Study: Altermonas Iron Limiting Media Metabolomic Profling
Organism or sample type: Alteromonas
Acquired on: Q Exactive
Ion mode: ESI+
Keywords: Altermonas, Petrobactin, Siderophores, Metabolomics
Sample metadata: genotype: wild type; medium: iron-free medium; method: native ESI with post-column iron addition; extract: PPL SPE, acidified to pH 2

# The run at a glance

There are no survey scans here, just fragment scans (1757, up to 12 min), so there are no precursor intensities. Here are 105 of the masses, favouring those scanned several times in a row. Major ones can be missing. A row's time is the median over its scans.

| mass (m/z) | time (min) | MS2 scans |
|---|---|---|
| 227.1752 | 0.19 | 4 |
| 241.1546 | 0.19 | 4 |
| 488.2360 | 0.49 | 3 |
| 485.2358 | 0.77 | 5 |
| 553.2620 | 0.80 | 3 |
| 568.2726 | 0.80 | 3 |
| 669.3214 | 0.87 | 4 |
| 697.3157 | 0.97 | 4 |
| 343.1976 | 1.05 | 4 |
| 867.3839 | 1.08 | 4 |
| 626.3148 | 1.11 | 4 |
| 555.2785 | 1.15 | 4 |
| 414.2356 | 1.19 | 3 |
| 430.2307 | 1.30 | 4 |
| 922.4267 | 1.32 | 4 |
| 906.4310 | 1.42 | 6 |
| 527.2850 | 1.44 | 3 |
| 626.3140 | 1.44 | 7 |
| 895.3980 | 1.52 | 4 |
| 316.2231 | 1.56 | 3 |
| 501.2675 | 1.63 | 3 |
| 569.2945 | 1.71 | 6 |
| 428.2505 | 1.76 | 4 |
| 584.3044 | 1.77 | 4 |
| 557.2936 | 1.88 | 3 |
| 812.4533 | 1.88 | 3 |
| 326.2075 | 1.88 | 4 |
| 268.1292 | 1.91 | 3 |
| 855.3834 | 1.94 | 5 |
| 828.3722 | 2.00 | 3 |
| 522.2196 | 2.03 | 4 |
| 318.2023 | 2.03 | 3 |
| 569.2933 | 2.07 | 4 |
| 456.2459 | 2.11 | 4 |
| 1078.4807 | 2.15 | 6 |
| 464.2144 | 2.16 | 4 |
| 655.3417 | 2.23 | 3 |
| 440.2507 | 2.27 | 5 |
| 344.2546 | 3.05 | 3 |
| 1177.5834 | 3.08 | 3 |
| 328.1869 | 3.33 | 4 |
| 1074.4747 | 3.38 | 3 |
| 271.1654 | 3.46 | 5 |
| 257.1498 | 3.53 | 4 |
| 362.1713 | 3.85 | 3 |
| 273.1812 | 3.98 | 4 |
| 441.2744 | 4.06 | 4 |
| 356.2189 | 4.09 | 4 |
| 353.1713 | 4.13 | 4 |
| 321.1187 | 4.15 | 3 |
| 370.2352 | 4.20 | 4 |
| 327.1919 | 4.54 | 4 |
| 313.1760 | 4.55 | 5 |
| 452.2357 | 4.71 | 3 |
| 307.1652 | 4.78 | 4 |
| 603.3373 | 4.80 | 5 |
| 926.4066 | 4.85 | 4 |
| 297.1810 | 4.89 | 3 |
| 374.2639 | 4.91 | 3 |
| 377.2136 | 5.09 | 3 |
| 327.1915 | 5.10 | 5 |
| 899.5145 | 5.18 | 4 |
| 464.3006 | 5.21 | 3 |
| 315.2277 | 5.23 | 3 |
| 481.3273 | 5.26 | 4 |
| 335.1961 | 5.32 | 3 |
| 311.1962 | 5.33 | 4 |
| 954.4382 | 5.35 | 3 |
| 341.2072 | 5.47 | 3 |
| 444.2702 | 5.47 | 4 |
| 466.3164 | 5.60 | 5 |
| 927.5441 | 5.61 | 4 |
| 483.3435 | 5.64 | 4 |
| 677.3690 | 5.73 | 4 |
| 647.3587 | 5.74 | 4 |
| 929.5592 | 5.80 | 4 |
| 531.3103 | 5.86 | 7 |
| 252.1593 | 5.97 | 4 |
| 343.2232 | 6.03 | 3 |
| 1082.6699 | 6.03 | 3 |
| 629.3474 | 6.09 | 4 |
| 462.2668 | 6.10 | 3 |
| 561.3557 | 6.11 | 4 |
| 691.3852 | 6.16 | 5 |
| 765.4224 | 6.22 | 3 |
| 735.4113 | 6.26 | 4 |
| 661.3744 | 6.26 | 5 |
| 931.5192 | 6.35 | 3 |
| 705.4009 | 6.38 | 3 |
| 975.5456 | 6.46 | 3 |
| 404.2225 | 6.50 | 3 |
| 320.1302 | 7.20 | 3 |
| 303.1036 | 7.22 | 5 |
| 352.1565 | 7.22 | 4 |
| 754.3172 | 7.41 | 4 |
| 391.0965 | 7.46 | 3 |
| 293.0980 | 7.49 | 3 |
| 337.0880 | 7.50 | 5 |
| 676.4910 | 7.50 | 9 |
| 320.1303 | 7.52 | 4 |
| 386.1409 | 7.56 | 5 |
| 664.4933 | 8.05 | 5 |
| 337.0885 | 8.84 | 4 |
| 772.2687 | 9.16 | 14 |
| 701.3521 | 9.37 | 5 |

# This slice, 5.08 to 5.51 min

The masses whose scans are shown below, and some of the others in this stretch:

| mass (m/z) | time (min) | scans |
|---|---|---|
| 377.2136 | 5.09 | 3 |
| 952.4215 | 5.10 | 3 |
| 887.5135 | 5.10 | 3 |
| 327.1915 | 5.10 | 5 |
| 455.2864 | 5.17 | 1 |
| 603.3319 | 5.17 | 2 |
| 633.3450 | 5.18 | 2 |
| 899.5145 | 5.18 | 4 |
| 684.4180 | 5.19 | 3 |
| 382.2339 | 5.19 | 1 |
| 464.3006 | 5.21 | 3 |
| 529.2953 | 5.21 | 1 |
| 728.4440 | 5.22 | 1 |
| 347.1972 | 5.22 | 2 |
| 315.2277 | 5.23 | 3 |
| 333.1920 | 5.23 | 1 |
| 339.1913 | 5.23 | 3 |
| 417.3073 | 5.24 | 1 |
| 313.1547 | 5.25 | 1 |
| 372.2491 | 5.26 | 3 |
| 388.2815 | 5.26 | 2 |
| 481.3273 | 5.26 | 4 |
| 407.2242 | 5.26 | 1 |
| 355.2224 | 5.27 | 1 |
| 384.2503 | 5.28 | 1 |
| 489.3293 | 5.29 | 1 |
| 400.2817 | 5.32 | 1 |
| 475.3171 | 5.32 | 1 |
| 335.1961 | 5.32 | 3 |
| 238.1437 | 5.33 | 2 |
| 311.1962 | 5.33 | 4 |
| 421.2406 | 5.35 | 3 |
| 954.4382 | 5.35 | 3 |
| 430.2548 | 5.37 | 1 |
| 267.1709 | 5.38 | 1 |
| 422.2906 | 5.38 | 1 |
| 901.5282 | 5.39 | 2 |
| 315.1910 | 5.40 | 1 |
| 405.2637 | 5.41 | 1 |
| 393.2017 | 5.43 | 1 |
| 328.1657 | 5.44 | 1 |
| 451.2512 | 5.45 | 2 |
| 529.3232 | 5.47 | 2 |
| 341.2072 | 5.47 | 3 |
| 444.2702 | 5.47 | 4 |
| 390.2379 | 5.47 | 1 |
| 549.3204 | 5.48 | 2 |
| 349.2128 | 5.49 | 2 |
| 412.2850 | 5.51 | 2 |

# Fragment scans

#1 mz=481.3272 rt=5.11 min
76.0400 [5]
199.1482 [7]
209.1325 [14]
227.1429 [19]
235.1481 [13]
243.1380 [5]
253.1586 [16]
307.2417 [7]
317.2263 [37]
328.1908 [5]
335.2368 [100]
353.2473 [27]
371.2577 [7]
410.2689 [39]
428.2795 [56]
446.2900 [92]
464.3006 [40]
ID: Tentatively 7-oxo-glycodeoxycholate, CC(CCC(=O)NCC(=O)O)C1CCC2C3C(=O)CC4CC(O)CCC4(C)C3CC(O)C12C (C26H41NO6, [M+NH4]+). (p = 0.61). Likely class: Steroids and steroid derivatives.
Chance of each structure for C26H41NO6 [M+NH4]+: 61% 7-oxo-glycodeoxycholate, CC(CCC(=O)NCC(=O)O)C1CCC2C3C(=O)CC4CC(O)CCC4(C)C3CC(O)C12C | 39% other
Annotated peaks: m/z 76.0400 C2H6NO2+ | m/z 199.1482 C15H19+ | m/z 209.1325 C16H17+ | m/z 227.1429 C16H19O+ | m/z 235.1481 C18H19+ | m/z 243.1380 C16H19O2+ | m/z 253.1586 C18H21O+ | m/z 307.2417 C23H31+ | m/z 317.2263 C24H29+ | m/z 335.2368 C24H31O+ | m/z 353.2473 C24H33O2+ | m/z 371.2577 C24H35O3+ | m/z 410.2689 C26H36NO3+ | m/z 428.2795 C26H38NO4+ | m/z 446.2900 C26H40NO5+ | m/z 464.3006 C26H42NO6+

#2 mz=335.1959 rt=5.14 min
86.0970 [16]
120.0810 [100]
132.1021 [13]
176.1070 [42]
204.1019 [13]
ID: C18H27N2O4+; most likely C18H26N2O4 as [M+H]+. No structure assigned. (p = 1.00). Likely class: Carboxylic acids and derivatives.
Annotated peaks: m/z 86.0970 C5H12N+ | m/z 120.0810 C8H10N+ | m/z 132.1021 C6H14NO2+ | m/z 176.1070 C11H14NO+ | m/z 204.1019 C12H14NO2+

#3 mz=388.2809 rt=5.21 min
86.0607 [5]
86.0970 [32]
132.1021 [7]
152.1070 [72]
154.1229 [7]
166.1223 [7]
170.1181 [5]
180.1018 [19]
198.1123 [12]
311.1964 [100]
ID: Fragments with one fitting formula: 154.1229 C9H16NO+, 132.1021 C6H14NO2+, 86.0970 C5H12N+. Commonly read as 86.0970 (leucine or isoleucine immonium), though other structures fit. Candidate ion formulas, none certain: C19H38N3O5+ 0.46.

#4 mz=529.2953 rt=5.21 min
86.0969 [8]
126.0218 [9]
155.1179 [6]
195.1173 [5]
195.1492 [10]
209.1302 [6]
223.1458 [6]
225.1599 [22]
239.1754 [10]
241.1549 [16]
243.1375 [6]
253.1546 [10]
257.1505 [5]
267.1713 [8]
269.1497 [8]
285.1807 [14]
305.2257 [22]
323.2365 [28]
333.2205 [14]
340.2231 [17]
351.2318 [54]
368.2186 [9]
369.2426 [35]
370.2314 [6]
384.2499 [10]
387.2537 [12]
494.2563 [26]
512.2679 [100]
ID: C26H45N2O7S+; most likely C26H41NO7S as [M+NH4]+. No structure assigned. (p = 0.87). Likely class: Steroids and steroid derivatives.
Annotated peaks: m/z 86.0969 C5H12N+ | m/z 126.0218 C2H8NO3S+ | m/z 155.1179 C8H15N2O+ | m/z 195.1492 C11H19N2O+ | m/z 225.1599 C12H21N2O2+ | m/z 239.1754 C13H23N2O2+ | m/z 241.1549 C12H21N2O3+ | m/z 243.1375 C16H19O2+ | m/z 253.1546 C13H21N2O3+ | m/z 257.1505 C12H21N2O4+ | m/z 267.1713 C14H23N2O3+ | m/z 269.1497 C13H21N2O4+ | m/z 285.1807 C14H25N2O4+ | m/z 387.2537 C24H35O4+ | m/z 494.2563 C26H40NO6S+ | m/z 512.2679 C26H42NO7S+

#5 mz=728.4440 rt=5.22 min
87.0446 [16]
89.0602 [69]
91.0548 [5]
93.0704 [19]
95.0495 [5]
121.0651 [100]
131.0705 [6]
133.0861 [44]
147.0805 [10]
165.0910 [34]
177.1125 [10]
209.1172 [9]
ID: Tentatively OCCOCCOCCOCCOCCOCCOCCOCCOCCOCCOCCOCCOCCOCCOc1ccccc1 (C34H62O15, [M+NH4]+). (p = 0.64). Likely class: Phenol ethers.
Chance of each structure for C34H62O15 [M+NH4]+: 64% OCCOCCOCCOCCOCCOCCOCCOCCOCCOCCOCCOCCOCCOCCOc1ccccc1 | 36% other
Annotated peaks: m/z 87.0446 C4H7O2+ | m/z 89.0602 C4H9O2+ | m/z 91.0548 C7H7+ | m/z 93.0704 C7H9+ | m/z 95.0495 C6H7O+ | m/z 121.0651 C8H9O+ | m/z 131.0705 C6H11O3+ | m/z 133.0861 C6H13O3+ | m/z 147.0805 C10H11O+ | m/z 165.0910 C10H13O2+ | m/z 177.1125 C8H17O4+ | m/z 209.1172 C12H17O3+

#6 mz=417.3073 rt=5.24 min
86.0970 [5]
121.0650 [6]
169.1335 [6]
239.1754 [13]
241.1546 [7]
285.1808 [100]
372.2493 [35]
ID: Tentative composition C20H41N4O5+. (p = 0.82).
Annotated peaks: m/z 86.0970 C5H12N+ | m/z 121.0650 C8H9O+ | m/z 169.1335 C9H17N2O+ | m/z 239.1754 C13H23N2O2+ | m/z 241.1546 C12H21N2O3+ | m/z 285.1808 C14H25N2O4+ | m/z 372.2493 C18H34N3O5+

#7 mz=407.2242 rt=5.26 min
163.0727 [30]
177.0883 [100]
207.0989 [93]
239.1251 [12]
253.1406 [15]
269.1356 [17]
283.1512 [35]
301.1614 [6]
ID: C15H31N6O7+; most likely C15H30N6O7 as [M+H]+. No structure assigned. (p = 0.75).
Chance of each structure for C15H30N6O7 [M+H]+: 49% COCOCN(COC)c1nc(N(CO)COC)nc(N(COC)COC)n1 | 51% other
Annotated peaks: m/z 163.0727 C6H7N6+ | m/z 177.0883 C7H9N6+ | m/z 207.0989 C8H11N6O+ | m/z 239.1251 C8H19N2O6+ | m/z 253.1406 C9H21N2O6+ | m/z 269.1356 C9H21N2O7+ | m/z 283.1512 C10H23N2O7+ | m/z 301.1614 C11H21N6O4+

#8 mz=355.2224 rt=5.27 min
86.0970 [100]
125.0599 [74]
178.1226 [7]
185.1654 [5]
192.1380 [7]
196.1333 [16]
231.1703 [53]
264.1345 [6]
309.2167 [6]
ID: Ion formula C18H31N2O5+; adduct and structure open. (p = 0.98). Likely class: Carboxylic acids and derivatives.
Annotated peaks: m/z 86.0970 C5H12N+ | m/z 125.0599 C7H9O2+ | m/z 178.1226 C11H16NO+ | m/z 185.1654 C10H21N2O+ | m/z 192.1380 C12H18NO+ | m/z 196.1333 C11H18NO2+ | m/z 231.1703 C11H23N2O3+ | m/z 309.2167 C17H29N2O3+

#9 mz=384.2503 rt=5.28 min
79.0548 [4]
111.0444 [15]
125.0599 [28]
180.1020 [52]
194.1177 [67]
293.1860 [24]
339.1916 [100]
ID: Neutral losses: C2H7N to 339.1916, C3H9NO2 to 293.1860. Candidate ion formulas, none certain: C19H34N3O5+ 0.54. Top candidate: [M+H]+ of C19H33N3O5. If C19H34N3O5+: assigned ions: 339.1916 C17H27N2O5+, 293.1860 C16H25N2O3+, 194.1177 C11H16NO2+, 180.1020 C10H14NO2+, 125.0599 C7H9O2+, 111.0444 C6H7O2+, 79.0548 C6H7+.

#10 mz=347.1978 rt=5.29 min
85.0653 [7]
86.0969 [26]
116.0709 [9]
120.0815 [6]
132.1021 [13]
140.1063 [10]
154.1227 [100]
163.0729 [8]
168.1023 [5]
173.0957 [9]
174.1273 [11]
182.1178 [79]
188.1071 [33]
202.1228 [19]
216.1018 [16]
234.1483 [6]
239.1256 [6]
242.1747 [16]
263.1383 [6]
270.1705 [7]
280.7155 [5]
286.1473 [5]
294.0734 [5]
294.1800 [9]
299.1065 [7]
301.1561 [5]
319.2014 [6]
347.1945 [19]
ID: C19H27N2O4+; most likely C19H26N2O4 as [M+H]+. No structure assigned. (p = 0.93). Likely class: Carboxylic acids and derivatives.
Annotated peaks: m/z 85.0653 C5H9O+ | m/z 86.0969 C5H12N+ | m/z 116.0709 C5H10NO2+ | m/z 120.0815 C8H10N+ | m/z 132.1021 C6H14NO2+ | m/z 140.1063 C8H14NO+ | m/z 154.1227 C9H16NO+ | m/z 168.1023 C9H14NO2+ | m/z 173.0957 C12H13O+ | m/z 174.1273 C12H16N+ | m/z 182.1178 C10H16NO2+ | m/z 188.1071 C12H14NO+ | m/z 202.1228 C13H16NO+ | m/z 216.1018 C13H14NO2+ | m/z 234.1483 C14H20NO2+ | m/z 242.1747 C13H24NO3+ | m/z 263.1383 C14H19N2O3+ | m/z 270.1705 C14H24NO4+ | m/z 301.1561 C17H21N2O3+ | m/z 319.2014 C18H27N2O3+ | m/z 347.1945 C19H27N2O4+ precursor

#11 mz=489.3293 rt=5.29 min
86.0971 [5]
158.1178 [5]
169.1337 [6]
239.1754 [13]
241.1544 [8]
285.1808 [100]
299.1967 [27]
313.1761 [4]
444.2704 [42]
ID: Neutral losses: C2H7N to 444.2704. Fragments with one fitting formula: 158.1178 C8H16NO2+, 86.0971 C5H12N+. Candidate ion formulas, none certain: C23H45N4O7+ 0.09.

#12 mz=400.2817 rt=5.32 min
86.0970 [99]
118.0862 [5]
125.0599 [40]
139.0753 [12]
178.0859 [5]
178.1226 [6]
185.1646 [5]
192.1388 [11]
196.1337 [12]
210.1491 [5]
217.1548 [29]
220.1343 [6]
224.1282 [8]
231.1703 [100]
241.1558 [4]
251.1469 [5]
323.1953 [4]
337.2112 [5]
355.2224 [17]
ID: Tentative composition C20H38N3O5+. Another ion of the same compound would help confirm this. (p = 0.69).
Annotated peaks: m/z 86.0970 C5H12N+ | m/z 118.0862 C5H12NO2+ | m/z 125.0599 C7H9O2+ | m/z 139.0753 C8H11O2+ | m/z 178.0859 C10H12NO2+ | m/z 178.1226 C11H16NO+ | m/z 185.1646 C10H21N2O+ | m/z 192.1388 C12H18NO+ | m/z 196.1337 C11H18NO2+ | m/z 210.1491 C12H20NO2+ | m/z 217.1548 C10H21N2O3+ | m/z 220.1343 C13H18NO2+ | m/z 224.1282 C12H18NO3+ | m/z 231.1703 C11H23N2O3+ | m/z 241.1558 C12H21N2O3+ | m/z 323.1953 C17H27N2O4+ | m/z 337.2112 C18H29N2O4+ | m/z 355.2224 C18H31N2O5+

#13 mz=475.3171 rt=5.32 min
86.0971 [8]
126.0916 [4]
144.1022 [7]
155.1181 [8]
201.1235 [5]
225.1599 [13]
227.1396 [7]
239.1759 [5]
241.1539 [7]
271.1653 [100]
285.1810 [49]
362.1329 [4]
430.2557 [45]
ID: Fragments with one fitting formula: 155.1181 C8H15N2O+, 144.1022 C7H14NO2+, 86.0971 C5H12N+.

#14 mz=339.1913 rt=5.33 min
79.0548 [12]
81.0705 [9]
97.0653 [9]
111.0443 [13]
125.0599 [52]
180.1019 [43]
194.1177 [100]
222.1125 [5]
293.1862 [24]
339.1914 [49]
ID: Ion formula C17H27N2O5+; adduct and structure open. (p = 0.99). Likely class: Carboxylic acids and derivatives.
Annotated peaks: m/z 79.0548 C6H7+ | m/z 81.0705 C6H9+ | m/z 97.0653 C6H9O+ | m/z 111.0443 C6H7O2+ | m/z 125.0599 C7H9O2+ | m/z 180.1019 C10H14NO2+ | m/z 194.1177 C11H16NO2+ | m/z 222.1125 C12H16NO3+ | m/z 293.1862 C16H25N2O3+ | m/z 339.1914 C17H27N2O5+ precursor

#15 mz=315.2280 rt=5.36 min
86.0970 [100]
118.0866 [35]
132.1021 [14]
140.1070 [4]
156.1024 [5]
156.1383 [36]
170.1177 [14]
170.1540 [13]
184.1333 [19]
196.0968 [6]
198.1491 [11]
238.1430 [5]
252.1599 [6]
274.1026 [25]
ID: C16H31N2O4+; most likely C16H30N2O4 as [M+H]+. No structure assigned. (p = 0.97). Likely class: Carboxylic acids and derivatives.
Annotated peaks: m/z 86.0970 C5H12N+ | m/z 118.0866 C5H12NO2+ | m/z 132.1021 C6H14NO2+ | m/z 140.1070 C8H14NO+ | m/z 156.1024 C8H14NO2+ | m/z 156.1383 C9H18NO+ | m/z 170.1177 C9H16NO2+ | m/z 170.1540 C10H20NO+ | m/z 184.1333 C10H18NO2+ | m/z 198.1491 C11H20NO2+ | m/z 238.1430 C13H20NO3+ | m/z 252.1599 C14H22NO3+

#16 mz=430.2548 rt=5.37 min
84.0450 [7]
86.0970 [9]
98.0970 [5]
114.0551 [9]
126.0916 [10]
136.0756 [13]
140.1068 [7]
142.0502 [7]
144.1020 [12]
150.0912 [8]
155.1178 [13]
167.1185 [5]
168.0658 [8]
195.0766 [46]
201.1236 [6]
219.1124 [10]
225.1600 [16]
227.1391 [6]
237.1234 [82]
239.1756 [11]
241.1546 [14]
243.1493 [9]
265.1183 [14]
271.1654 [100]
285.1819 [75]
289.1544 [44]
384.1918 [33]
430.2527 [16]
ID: C20H36N3O7+; most likely C20H35N3O7 as [M+H]+. No structure assigned. (p = 0.87). Likely class: Carboxylic acids and derivatives.
Annotated peaks: m/z 84.0450 C4H6NO+ | m/z 86.0970 C5H12N+ | m/z 98.0970 C6H12N+ | m/z 114.0551 C5H8NO2+ | m/z 126.0916 C7H12NO+ | m/z 136.0756 C8H10NO+ | m/z 140.1068 C8H14NO+ | m/z 142.0502 C6H8NO3+ | m/z 144.1020 C7H14NO2+ | m/z 150.0912 C9H12NO+ | m/z 155.1178 C8H15N2O+ | m/z 167.1185 C9H15N2O+ | m/z 168.0658 C8H10NO3+ | m/z 195.0766 C9H11N2O3+ | m/z 201.1236 C9H17N2O3+ | m/z 219.1124 C12H15N2O2+ | m/z 225.1600 C12H21N2O2+ | m/z 227.1391 C11H19N2O3+ | m/z 237.1234 C12H17N2O3+ | m/z 239.1756 C13H23N2O2+ | m/z 241.1546 C12H21N2O3+ | m/z 271.1654 C13H23N2O4+ | m/z 285.1819 C14H25N2O4+ | m/z 430.2527 C20H36N3O7+ precursor

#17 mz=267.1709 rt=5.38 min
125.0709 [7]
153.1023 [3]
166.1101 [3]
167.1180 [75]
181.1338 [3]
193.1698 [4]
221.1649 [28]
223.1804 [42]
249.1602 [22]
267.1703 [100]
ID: Ion formula C14H23N2O3+; adduct and structure open. (p = 0.99). Likely class: Diazines.
Annotated peaks: m/z 125.0709 C6H9N2O+ | m/z 153.1023 C8H13N2O+ | m/z 167.1180 C9H15N2O+ | m/z 181.1338 C10H17N2O+ | m/z 193.1698 C12H21N2+ | m/z 221.1649 C13H21N2O+ | m/z 223.1804 C13H23N2O+ | m/z 249.1602 C14H21N2O2+ | m/z 267.1703 C14H23N2O3+ precursor

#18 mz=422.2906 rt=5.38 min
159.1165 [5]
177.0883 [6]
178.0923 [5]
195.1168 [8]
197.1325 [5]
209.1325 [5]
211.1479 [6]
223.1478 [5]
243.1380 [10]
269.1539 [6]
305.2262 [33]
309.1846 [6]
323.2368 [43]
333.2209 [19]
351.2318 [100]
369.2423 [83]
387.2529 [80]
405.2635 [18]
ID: [M+NH4]+ of C24H36O5; a weak lead is 3a-7,12-diketo-cholanic-acid, CC(CCC(=O)O)C1CCC2C3C(=O)CC4CC(O)CCC4(C)C3CC(=O)C12C or something close to it. (p = 0.69). Likely class: Steroids and steroid derivatives.
Chance of each structure for C24H36O5 [M+NH4]+: 46% 3a-7,12-diketo-cholanic-acid, CC(CCC(=O)O)C1CCC2C3C(=O)CC4CC(O)CCC4(C)C3CC(=O)C12C | 54% other
Annotated peaks: m/z 159.1165 C12H15+ | m/z 195.1168 C15H15+ | m/z 197.1325 C15H17+ | m/z 209.1325 C16H17+ | m/z 211.1479 C16H19+ | m/z 223.1478 C17H19+ | m/z 305.2262 C23H29+ | m/z 309.1846 C21H25O2+ | m/z 323.2368 C23H31O+ | m/z 333.2209 C24H29O+ | m/z 351.2318 C24H31O2+ | m/z 369.2423 C24H33O3+ | m/z 387.2529 C24H35O4+ | m/z 405.2635 C24H37O5+

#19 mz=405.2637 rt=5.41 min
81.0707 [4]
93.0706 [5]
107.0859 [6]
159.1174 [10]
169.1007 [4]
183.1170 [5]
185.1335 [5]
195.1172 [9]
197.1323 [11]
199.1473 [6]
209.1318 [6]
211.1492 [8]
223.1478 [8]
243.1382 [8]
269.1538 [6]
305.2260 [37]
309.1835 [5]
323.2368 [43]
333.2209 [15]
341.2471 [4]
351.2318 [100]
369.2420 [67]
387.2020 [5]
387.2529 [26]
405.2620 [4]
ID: Comes out with scan 18, and together they fit one molecule, C24H36O5, as [M+NH4]+ there and [M+H]+ here. C24H36O5, seen as [M+H]+. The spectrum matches 3a-7,12-diketo-cholanic-acid, CC(CCC(=O)O)C1CCC2C3C(=O)CC4CC(O)CCC4(C)C3CC(=O)C12C (MSI level 2). Class: Lipids and lipid-like molecules / Steroids and steroid derivatives.
Annotated peaks: m/z 93.0706 C7H9+ | m/z 107.0859 C8H11+ | m/z 159.1174 C12H15+ | m/z 169.1007 C13H13+ | m/z 183.1170 C14H15+ | m/z 185.1335 C14H17+ | m/z 195.1172 C15H15+ | m/z 197.1323 C15H17+ | m/z 199.1473 C15H19+ | m/z 209.1318 C16H17+ | m/z 211.1492 C16H19+ | m/z 243.1382 C16H19O2+ | m/z 305.2260 C23H29+ | m/z 309.1835 C21H25O2+ | m/z 323.2368 C23H31O+ | m/z 333.2209 C24H29O+ | m/z 341.2471 C23H33O2+ | m/z 351.2318 C24H31O2+ | m/z 369.2420 C24H33O3+ | m/z 387.2529 C24H35O4+ | m/z 405.2620 C24H37O5+ precursor

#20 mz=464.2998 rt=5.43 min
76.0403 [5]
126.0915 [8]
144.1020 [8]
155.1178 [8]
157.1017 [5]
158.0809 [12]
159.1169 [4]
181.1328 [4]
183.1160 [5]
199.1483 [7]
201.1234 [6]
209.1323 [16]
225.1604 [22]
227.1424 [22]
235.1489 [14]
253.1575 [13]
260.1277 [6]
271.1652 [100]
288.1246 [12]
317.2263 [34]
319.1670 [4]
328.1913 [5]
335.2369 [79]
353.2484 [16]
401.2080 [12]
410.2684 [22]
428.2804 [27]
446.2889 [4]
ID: This mass peaks at the same time as that of scan 1, and together they fit one molecule, C26H41NO6, as [M+NH4]+ there and [M+H]+ here. That would make the ion C26H42NO6+.
Annotated peaks: m/z 76.0403 C2H6NO2+ | m/z 126.0915 C7H12NO+ | m/z 144.1020 C7H14NO2+ | m/z 157.1017 C12H13+ | m/z 158.0809 C7H12NO3+ | m/z 159.1169 C12H15+ | m/z 183.1160 C14H15+ | m/z 199.1483 C15H19+ | m/z 209.1323 C16H17+ | m/z 227.1424 C16H19O+ | m/z 235.1489 C18H19+ | m/z 253.1575 C18H21O+ | m/z 260.1277 C15H18NO3+ | m/z 317.2263 C24H29+ | m/z 335.2369 C24H31O+ | m/z 353.2484 C24H33O2+ | m/z 410.2684 C26H36NO3+ | m/z 428.2804 C26H38NO4+ | m/z 446.2889 C26H40NO5+

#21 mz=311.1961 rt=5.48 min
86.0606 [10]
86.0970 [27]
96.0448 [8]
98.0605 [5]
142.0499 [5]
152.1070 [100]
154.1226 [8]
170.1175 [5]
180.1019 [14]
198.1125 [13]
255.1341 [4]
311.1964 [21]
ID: Ion formula C16H27N2O4+; adduct and structure open. (p = 0.98). Likely class: Carboxylic acids and derivatives.
Annotated peaks: m/z 86.0606 C4H8NO+ | m/z 86.0970 C5H12N+ | m/z 96.0448 C5H6NO+ | m/z 98.0605 C5H8NO+ | m/z 142.0499 C6H8NO3+ | m/z 152.1070 C9H14NO+ | m/z 154.1226 C9H16NO+ | m/z 170.1175 C9H16NO2+ | m/z 180.1019 C10H14NO2+ | m/z 198.1125 C10H16NO3+ | m/z 255.1341 C12H19N2O4+ | m/z 311.1964 C16H27N2O4+ precursor

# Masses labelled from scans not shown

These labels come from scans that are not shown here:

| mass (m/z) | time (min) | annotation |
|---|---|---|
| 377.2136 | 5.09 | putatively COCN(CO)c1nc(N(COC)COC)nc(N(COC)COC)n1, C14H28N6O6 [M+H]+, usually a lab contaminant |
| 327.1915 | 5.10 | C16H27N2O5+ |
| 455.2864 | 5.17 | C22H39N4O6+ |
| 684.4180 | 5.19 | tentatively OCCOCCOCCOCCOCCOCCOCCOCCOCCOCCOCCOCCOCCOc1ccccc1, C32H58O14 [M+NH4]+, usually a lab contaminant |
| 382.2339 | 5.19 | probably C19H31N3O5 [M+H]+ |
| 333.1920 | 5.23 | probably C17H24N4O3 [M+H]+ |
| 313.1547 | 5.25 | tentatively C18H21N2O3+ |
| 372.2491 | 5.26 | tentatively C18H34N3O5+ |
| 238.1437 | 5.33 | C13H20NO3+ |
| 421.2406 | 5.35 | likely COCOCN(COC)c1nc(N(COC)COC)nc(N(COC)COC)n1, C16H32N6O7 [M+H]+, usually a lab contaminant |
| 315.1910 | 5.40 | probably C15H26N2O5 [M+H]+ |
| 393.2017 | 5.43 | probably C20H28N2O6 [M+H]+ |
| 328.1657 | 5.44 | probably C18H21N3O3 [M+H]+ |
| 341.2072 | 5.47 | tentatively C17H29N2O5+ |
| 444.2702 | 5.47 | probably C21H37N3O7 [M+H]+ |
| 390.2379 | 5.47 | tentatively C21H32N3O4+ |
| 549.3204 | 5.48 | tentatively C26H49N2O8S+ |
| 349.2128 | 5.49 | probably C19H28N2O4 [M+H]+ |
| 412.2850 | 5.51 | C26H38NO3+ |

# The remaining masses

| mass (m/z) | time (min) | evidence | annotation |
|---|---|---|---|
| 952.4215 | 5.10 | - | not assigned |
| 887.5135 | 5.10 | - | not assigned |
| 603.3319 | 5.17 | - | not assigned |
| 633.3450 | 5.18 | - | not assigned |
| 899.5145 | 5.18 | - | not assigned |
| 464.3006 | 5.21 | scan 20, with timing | probably [M+H]+ of the molecule that gives 481.3273 (tentatively 7-oxo-glycodeoxycholate) |
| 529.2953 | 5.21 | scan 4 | probably C26H41NO7S [M+NH4]+ |
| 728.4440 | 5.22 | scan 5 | tentatively OCCOCCOCCOCCOCCOCCOCCOCCOCCOCCOCCOCCOCCOCCOc1ccccc1, C34H62O15 [M+NH4]+, usually a lab contaminant |
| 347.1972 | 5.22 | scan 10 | probably C19H26N2O4 [M+H]+ |
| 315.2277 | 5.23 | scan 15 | probably C16H30N2O4 [M+H]+ |
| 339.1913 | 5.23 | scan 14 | C17H27N2O5+ |
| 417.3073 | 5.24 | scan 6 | tentatively C20H41N4O5+ |
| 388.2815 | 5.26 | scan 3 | not assigned |
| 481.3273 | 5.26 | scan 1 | tentatively 7-oxo-glycodeoxycholate, C26H41NO6 [M+NH4]+ |
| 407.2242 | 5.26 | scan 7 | probably C15H30N6O7 [M+H]+ |
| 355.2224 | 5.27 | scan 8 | C18H31N2O5+ |
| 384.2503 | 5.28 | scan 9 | not assigned |
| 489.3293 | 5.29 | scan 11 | not assigned |
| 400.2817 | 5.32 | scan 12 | tentatively C20H38N3O5+ |
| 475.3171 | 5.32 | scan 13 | not assigned |
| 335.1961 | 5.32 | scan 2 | probably C18H26N2O4 [M+H]+ |
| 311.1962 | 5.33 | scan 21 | C16H27N2O4+ |
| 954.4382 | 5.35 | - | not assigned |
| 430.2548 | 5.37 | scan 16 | probably C20H35N3O7 [M+H]+ |
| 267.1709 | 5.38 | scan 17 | C14H23N2O3+ |
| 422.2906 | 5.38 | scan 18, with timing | probably [M+NH4]+ of the molecule that gives 405.2637 (putatively 3a-7,12-diketo-cholanic-acid) |
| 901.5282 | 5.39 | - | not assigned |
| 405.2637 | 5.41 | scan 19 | putatively 3a-7,12-diketo-cholanic-acid, C24H36O5 [M+H]+ |
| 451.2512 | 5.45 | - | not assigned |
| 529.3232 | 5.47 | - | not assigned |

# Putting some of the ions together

- At 5.26 min, 2 masses probably come from one molecule, tentatively 7-oxo-glycodeoxycholate (C26H41NO6): 481.3273 [M+NH4]+ and 464.3006 [M+H]+.
- At 5.41 min, 2 masses probably come from one molecule, putatively 3a-7,12-diketo-cholanic-acid (C24H36O5): 405.2637 [M+H]+ and 422.2906 [M+NH4]+.